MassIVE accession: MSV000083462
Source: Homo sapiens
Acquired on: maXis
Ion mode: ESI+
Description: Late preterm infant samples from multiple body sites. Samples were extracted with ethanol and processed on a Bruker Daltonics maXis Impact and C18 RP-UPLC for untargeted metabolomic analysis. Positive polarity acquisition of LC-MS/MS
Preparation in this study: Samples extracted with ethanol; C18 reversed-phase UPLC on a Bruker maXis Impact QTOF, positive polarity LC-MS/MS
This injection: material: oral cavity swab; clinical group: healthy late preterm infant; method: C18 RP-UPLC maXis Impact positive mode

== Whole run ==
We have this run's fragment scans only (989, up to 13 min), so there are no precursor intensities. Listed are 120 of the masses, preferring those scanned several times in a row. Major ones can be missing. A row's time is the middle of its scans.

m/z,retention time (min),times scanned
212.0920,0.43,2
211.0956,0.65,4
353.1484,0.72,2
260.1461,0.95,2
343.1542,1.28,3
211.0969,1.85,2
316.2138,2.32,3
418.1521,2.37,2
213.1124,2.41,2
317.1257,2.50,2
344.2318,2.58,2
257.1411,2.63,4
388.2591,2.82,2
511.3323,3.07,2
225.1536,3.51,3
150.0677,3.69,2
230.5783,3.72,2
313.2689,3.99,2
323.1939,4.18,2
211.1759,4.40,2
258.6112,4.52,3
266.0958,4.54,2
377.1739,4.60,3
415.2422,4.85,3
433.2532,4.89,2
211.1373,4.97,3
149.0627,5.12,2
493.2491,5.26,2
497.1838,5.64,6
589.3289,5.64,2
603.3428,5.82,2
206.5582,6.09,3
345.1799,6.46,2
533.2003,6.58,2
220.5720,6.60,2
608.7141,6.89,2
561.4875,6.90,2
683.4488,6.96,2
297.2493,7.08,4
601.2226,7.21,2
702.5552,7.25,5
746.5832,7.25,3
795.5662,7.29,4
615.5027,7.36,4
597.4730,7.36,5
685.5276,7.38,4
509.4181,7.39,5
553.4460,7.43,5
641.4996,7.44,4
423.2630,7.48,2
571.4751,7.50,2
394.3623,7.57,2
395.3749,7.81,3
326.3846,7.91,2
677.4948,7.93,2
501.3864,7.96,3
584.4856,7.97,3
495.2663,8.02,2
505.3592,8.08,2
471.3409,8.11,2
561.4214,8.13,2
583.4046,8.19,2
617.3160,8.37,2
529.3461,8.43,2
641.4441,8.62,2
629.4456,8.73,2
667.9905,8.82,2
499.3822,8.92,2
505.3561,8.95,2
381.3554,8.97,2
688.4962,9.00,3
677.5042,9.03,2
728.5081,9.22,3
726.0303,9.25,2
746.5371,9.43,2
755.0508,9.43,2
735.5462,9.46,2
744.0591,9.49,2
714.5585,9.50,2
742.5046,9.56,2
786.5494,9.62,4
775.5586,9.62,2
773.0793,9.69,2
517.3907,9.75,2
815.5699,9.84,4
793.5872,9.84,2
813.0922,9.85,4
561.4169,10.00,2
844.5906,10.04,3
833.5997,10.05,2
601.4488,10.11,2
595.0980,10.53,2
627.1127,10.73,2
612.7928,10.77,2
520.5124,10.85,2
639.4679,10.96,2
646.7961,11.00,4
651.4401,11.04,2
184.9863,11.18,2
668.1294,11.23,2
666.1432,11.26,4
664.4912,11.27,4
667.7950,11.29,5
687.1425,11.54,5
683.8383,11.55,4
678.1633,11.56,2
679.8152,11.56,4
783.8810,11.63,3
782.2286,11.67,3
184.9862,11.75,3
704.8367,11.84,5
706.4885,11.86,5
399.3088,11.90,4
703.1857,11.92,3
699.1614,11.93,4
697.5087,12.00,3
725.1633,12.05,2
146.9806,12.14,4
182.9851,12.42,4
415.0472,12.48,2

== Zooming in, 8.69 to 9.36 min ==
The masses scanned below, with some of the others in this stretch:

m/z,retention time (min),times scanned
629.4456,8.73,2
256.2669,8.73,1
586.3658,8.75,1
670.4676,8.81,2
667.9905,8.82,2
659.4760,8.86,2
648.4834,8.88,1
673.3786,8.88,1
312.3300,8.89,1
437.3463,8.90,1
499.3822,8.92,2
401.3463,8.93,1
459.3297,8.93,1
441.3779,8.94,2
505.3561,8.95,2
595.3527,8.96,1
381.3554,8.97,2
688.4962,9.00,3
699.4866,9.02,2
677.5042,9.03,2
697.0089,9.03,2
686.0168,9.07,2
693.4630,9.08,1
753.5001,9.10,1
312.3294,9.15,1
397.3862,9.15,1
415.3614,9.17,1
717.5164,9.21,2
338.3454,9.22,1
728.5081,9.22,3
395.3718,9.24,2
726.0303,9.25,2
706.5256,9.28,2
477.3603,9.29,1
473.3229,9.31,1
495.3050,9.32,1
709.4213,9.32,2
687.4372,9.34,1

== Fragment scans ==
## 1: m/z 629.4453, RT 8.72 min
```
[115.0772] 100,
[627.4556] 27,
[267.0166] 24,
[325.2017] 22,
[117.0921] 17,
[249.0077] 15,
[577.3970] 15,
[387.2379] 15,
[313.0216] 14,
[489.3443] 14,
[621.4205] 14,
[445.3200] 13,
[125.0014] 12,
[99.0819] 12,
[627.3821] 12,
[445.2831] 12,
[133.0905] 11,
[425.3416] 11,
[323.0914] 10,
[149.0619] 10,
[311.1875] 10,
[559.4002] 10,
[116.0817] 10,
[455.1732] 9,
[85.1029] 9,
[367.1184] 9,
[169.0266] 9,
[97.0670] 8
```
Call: Tentative composition C36H62NaO7+. A better scan would help confirm this. (p = 0.57)

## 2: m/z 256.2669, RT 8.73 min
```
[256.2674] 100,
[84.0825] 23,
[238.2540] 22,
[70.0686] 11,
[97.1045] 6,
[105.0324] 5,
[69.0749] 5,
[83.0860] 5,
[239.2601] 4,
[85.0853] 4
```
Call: Tentative composition C16H34NO+. A better scan would help confirm this. (p = 0.78)

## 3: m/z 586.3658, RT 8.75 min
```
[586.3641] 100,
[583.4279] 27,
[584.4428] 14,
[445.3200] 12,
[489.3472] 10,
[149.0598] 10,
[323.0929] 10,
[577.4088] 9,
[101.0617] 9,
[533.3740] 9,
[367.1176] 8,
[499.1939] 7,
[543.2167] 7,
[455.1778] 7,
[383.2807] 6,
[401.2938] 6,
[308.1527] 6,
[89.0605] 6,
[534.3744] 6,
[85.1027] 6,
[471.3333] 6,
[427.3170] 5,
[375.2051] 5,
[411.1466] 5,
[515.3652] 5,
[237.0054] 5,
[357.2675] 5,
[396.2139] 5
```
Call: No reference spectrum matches. Formula: undetermined. Small ions: 89.0605 C4H9O2+, 85.1027 C6H13+. Often a marker: 89.0605 (polyethylene glycol unit); isomers are possible.

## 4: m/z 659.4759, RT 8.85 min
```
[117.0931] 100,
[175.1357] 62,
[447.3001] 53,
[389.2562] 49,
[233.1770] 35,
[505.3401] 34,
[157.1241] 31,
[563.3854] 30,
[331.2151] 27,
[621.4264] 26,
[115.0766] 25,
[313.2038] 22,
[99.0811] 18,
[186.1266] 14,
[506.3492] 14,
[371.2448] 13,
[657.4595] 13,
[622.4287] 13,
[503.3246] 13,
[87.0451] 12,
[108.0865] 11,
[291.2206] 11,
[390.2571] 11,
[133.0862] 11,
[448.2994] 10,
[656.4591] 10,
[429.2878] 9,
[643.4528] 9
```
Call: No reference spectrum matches. Ranked ion formulas (unconfirmed): C36H67O10+, score 0.11. Small ions: 117.0931 C6H13O2+, 87.0451 C4H7O2+.

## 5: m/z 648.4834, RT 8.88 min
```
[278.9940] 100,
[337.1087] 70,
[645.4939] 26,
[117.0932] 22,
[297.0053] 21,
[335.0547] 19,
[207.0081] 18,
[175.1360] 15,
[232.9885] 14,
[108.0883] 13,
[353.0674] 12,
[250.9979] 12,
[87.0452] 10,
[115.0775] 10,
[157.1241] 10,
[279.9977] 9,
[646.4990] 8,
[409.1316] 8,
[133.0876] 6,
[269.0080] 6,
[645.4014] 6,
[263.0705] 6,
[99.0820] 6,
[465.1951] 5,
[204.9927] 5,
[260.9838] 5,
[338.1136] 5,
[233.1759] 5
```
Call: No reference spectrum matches. Formula: undetermined. Small ions: 117.0932 C6H13O2+, 115.0775 C6H11O2+, 87.0452 C4H7O2+.

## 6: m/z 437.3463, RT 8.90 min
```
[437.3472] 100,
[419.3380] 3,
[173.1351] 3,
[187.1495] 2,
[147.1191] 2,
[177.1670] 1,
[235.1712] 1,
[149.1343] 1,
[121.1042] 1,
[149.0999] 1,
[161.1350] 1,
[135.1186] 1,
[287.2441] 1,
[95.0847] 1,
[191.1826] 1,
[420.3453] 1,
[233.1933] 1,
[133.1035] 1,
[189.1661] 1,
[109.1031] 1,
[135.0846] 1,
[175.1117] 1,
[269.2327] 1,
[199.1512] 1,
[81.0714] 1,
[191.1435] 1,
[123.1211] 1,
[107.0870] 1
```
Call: Composition C30H45O2+; not identified further. (p = 0.98). Likely class: Prenol lipids. A better scan would help confirm this.
Structure candidates for C30H44O2 [M+H]+, most likely first:
  CC1CCC2(C)CCC3(C)C(=CC(=O)C4C5(C)C=CC(=O)C(C)(C)C5CCC43C)C2C1C (in silico) (5%)
  CC1(C)CCC2(C)CCC3(C)C(=CC(=O)C4C5(C)C=CC(=O)C(C)(C)C5CCC43C)C2C1 (in silico) (5%)
  not listed (90%)

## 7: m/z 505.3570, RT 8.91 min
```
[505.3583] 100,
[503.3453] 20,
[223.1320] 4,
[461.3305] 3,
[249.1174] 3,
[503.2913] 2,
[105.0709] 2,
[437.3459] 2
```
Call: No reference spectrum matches. Ranked ion formulas (unconfirmed): C27H53O6S+, score 0.17.

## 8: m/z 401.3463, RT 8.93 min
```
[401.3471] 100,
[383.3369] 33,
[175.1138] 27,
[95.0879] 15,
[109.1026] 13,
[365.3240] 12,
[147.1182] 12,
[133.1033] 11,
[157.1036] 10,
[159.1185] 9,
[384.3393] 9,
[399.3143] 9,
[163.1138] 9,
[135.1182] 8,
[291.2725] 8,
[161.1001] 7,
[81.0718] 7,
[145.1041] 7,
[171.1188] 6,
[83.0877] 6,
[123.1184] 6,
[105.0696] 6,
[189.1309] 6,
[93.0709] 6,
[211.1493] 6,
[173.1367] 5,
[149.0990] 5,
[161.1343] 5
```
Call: C27H45O2+; most likely C27H44O2 as [M+H]+. No structure assigned. (p = 0.89). Likely class: Steroids and steroid derivatives. A better scan would help confirm this.
Structure candidates for C27H44O2 [M+H]+, most likely first:
  7-Oxocholesterol, CC(C)CCCC(C)C1CCC2C3C(=O)C=C4CC(O)CCC4(C)C3CCC12C (46%)
  CC(C)CCCC(C)C1CC(O)C2C3CC=C4CC(=O)CCC4(C)C3CCC12C (9%)
  CC(C)CCCC(C)C1CCC2C3=C(C(=O)CC21C)C1(C)CCC(O)CC1CC3 (5%)
  CC(C)CCCC(C)C1CCC2C3C(=O)C=C4CCCC(O)C4(C)C3CCC12C (3%)
  not listed (37%)

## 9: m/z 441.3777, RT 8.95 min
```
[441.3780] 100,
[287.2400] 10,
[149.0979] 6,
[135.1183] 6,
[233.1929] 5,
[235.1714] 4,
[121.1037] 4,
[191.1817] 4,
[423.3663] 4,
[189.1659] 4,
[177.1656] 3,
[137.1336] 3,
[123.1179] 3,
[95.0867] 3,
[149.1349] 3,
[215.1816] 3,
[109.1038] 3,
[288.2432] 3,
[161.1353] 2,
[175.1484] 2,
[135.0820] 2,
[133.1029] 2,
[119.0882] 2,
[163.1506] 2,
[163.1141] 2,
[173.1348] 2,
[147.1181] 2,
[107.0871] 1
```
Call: Likely 11-oxo-alpha-amyrin, CC1CCC2(C)CCC3(C)C(=CC(=O)C4C5(C)CCC(O)C(C)(C)C5CCC43C)C2C1C (C30H48O2, [M+H]+). (p = 0.72). Likely class: Prenol lipids.
Structure candidates for C30H48O2 [M+H]+, most likely first:
  11-oxo-alpha-amyrin, CC1CCC2(C)CCC3(C)C(=CC(=O)C4C5(C)CCC(O)C(C)(C)C5CCC43C)C2C1C (72%)
  11-oxo-beta-amyrin, CC1(C)CCC2(C)CCC3(C)C(=CC(=O)C4C5(C)CCC(O)C(C)(C)C5CCC43C)C2C1 (16%)
  not listed (12%)

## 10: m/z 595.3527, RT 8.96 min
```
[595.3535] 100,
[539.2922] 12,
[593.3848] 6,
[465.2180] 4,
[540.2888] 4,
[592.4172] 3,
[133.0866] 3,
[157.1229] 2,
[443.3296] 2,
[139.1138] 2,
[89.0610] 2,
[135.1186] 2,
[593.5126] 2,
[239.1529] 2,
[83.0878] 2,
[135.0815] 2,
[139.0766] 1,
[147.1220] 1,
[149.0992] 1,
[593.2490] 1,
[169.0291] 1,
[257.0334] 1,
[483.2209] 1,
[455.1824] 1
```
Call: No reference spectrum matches. Formula: undetermined. Mass differences fit C4H8 to 539.2922. Small ions: 135.1186 C10H15+, 89.0610 C4H9O2+, 83.0878 C6H11+. Often a marker: 89.0610 (polyethylene glycol unit); isomers are possible.

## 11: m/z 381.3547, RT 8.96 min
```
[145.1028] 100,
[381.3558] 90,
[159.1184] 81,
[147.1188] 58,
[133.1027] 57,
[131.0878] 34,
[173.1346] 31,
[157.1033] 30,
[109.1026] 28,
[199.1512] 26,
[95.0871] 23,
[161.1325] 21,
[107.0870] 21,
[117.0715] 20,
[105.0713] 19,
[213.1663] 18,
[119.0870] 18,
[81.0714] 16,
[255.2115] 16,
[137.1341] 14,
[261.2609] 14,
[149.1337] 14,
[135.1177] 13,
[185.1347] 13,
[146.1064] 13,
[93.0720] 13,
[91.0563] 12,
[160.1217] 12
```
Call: Fragments: 159.1184 C12H15+, 147.1188 C11H15+, 145.1028 C11H13+, 133.1027 C10H13+. C28H45+; most likely C28H48O2 as [M+H-2H2O]+. No structure assigned. (p = 0.72)

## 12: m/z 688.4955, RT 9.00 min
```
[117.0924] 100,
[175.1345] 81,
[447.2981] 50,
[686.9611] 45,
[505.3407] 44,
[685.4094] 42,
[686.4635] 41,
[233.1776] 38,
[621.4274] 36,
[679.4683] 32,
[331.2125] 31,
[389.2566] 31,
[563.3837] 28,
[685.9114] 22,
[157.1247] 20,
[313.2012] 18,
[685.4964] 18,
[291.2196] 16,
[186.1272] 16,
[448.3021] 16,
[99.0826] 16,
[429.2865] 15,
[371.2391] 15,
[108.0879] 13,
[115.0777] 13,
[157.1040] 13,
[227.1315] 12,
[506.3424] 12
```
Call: Tentative composition C37H70NO10+.

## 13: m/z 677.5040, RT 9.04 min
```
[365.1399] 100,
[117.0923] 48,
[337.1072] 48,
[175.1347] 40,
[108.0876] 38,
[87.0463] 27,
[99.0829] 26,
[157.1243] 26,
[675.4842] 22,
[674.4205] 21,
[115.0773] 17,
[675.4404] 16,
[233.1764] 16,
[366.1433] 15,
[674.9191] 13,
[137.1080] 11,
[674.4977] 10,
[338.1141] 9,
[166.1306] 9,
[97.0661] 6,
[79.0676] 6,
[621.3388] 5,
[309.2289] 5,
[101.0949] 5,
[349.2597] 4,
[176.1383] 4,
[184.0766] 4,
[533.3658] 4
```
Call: Tentative composition C37H70N2NaO7+. A better scan would help confirm this.

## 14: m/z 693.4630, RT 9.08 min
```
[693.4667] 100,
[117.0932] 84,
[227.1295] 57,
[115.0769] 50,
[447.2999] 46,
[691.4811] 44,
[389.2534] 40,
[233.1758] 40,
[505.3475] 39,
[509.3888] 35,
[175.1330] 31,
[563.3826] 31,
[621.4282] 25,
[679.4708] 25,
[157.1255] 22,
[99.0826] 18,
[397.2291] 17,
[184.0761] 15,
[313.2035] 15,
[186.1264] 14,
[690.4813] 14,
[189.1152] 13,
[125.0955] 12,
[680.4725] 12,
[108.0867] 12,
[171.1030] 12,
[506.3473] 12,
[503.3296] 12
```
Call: Tentative composition C37H66NaO10+.

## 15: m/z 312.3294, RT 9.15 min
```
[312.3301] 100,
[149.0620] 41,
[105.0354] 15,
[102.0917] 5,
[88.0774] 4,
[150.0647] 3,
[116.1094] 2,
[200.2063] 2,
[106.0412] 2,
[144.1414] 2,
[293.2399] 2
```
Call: Composition C20H42NO+; not identified further. A better scan would help confirm this.

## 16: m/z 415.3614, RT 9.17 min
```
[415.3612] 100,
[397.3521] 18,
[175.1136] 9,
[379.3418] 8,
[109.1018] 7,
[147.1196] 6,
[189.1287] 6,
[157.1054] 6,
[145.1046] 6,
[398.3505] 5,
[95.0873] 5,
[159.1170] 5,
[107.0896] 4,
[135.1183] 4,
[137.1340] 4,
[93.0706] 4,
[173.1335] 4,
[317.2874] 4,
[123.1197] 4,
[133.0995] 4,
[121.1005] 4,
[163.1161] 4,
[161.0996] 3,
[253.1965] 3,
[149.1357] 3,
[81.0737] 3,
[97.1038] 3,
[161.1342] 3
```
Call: Assigned product ions: 397.3521 C28H45O+, 379.3418 C28H43+, 175.1136 C12H15O+, 109.1018 C8H13+. C28H47O2+; most likely C28H46O2 as [M+H]+. No structure assigned. (p = 0.81). Likely class: Steroids and steroid derivatives.
Structure candidates for C28H46O2 [M+H]+, most likely first:
  CC(C)C(C)CCC(C)C1CCC2C3C(C=O)=C4CC(O)CCC4(C)C3CCC12C (17%)
  7-Ketocampesterol, CC(C)C(C)CCC(C)C1CCC2C3C(=O)C=C4CC(O)CCC4(C)C3CCC12C (12%)
  CCC(CCCC1CCC2C3C(=O)C=C4CC(O)CCC4(C)C3CCC12C)C(C)C (3%)
  not listed (68%)

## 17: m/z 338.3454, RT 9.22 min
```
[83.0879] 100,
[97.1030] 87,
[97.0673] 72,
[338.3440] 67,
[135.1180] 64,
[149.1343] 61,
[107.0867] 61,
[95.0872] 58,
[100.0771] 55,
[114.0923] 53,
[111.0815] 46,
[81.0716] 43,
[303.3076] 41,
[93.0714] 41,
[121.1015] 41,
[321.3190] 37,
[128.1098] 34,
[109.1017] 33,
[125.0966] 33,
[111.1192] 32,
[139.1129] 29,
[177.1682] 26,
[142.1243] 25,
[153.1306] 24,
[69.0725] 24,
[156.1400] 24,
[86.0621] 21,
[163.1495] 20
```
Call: Peaks explained: 149.1343 C11H17+, 135.1180 C10H15+, 107.0867 C8H11+, 97.1030 C7H13+. Composition C22H44NO+; not identified further. (p = 1.00) Likely class: Fatty Acyls.

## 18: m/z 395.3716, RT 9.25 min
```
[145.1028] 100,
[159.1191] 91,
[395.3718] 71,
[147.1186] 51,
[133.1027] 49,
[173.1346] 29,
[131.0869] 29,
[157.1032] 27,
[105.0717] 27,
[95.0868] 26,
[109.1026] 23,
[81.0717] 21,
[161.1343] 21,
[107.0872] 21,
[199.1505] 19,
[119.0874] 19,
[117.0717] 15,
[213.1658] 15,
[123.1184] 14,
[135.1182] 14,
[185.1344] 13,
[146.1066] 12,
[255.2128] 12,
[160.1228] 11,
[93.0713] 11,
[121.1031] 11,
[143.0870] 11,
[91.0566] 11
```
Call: Tentative composition C29H47+. (p = 0.86). Likely class: Steroids and steroid derivatives. A better scan would help confirm this.
Structure candidates, most likely first:
  Ikshusterol, CCC(CCC(C)C1CCC2C3C(O)C=C4CC(O)CCC4(C)C3CCC12C)C(C)C as [M+H-2H2O]+ (15%)
  Stigmast-4-ene-3,6-diol, CCC(CCC(C)C1CCC2C3CC(O)C4=CC(O)CCC4(C)C3CCC12C)C(C)C as [M+H-2H2O]+ (4%)
  CCC(CCC(C)C1CCC2C3C=CC4=CC=CCC4(C)C3CCC12C)C(C)C as [M+H]+ (3%)
  not listed (78%)

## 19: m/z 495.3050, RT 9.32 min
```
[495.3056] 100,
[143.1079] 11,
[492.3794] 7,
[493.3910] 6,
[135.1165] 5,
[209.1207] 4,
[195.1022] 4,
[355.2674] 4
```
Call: Composition C29H45NaO3P+; not identified further. This ion alone may not settle the call.

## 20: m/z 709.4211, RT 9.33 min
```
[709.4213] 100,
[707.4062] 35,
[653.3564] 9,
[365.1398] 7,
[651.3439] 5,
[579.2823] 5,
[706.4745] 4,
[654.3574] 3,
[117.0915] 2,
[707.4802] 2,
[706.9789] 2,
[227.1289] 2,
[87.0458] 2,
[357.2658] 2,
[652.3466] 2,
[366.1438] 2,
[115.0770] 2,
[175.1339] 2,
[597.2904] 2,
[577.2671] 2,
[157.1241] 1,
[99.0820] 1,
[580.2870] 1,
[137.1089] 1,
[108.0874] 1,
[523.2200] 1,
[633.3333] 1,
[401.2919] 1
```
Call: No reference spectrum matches. Formula: undetermined. Mass differences fit C4H8 to 653.3564. Small ions: 87.0458 C4H7O2+.

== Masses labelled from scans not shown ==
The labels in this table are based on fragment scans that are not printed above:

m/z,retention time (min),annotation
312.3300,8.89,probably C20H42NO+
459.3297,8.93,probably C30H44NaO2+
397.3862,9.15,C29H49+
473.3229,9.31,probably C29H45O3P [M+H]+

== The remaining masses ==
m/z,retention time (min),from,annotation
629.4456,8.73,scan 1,tentatively C36H62NaO7+
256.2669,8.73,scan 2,tentatively C16H34NO+
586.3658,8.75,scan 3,unassigned
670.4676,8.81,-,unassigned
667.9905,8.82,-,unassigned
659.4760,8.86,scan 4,unassigned
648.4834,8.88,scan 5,unassigned
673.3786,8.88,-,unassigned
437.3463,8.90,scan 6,probably C30H45O2+
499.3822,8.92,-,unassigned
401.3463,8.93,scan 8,probably C27H44O2 [M+H]+
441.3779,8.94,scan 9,"likely 11-oxo-alpha-amyrin, C30H48O2 [M+H]+"
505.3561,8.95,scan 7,unassigned
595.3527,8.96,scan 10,unassigned
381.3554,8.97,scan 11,probably C28H48O2 [M+H-2H2O]+
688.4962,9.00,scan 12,tentatively C37H70NO10+
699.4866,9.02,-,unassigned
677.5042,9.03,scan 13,tentatively C37H70N2NaO7+
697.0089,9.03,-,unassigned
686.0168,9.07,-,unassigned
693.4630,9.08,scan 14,tentatively C37H66NaO10+
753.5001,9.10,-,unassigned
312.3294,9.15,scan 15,probably C20H42NO+
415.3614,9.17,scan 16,probably C28H46O2 [M+H]+
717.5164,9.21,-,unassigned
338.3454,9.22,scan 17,C22H44NO+
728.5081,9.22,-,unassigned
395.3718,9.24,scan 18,tentatively C29H47+
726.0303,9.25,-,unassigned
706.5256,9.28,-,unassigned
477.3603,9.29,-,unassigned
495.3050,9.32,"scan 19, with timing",probably [M+Na]+ of the molecule that gives 473.3229 (C29H45O3P)
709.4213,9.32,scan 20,unassigned
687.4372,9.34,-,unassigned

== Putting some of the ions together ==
- At 9.31 min, 2 masses probably come from one molecule, C29H45O3P: 473.3229 [M+H]+ and 495.3050 [M+Na]+.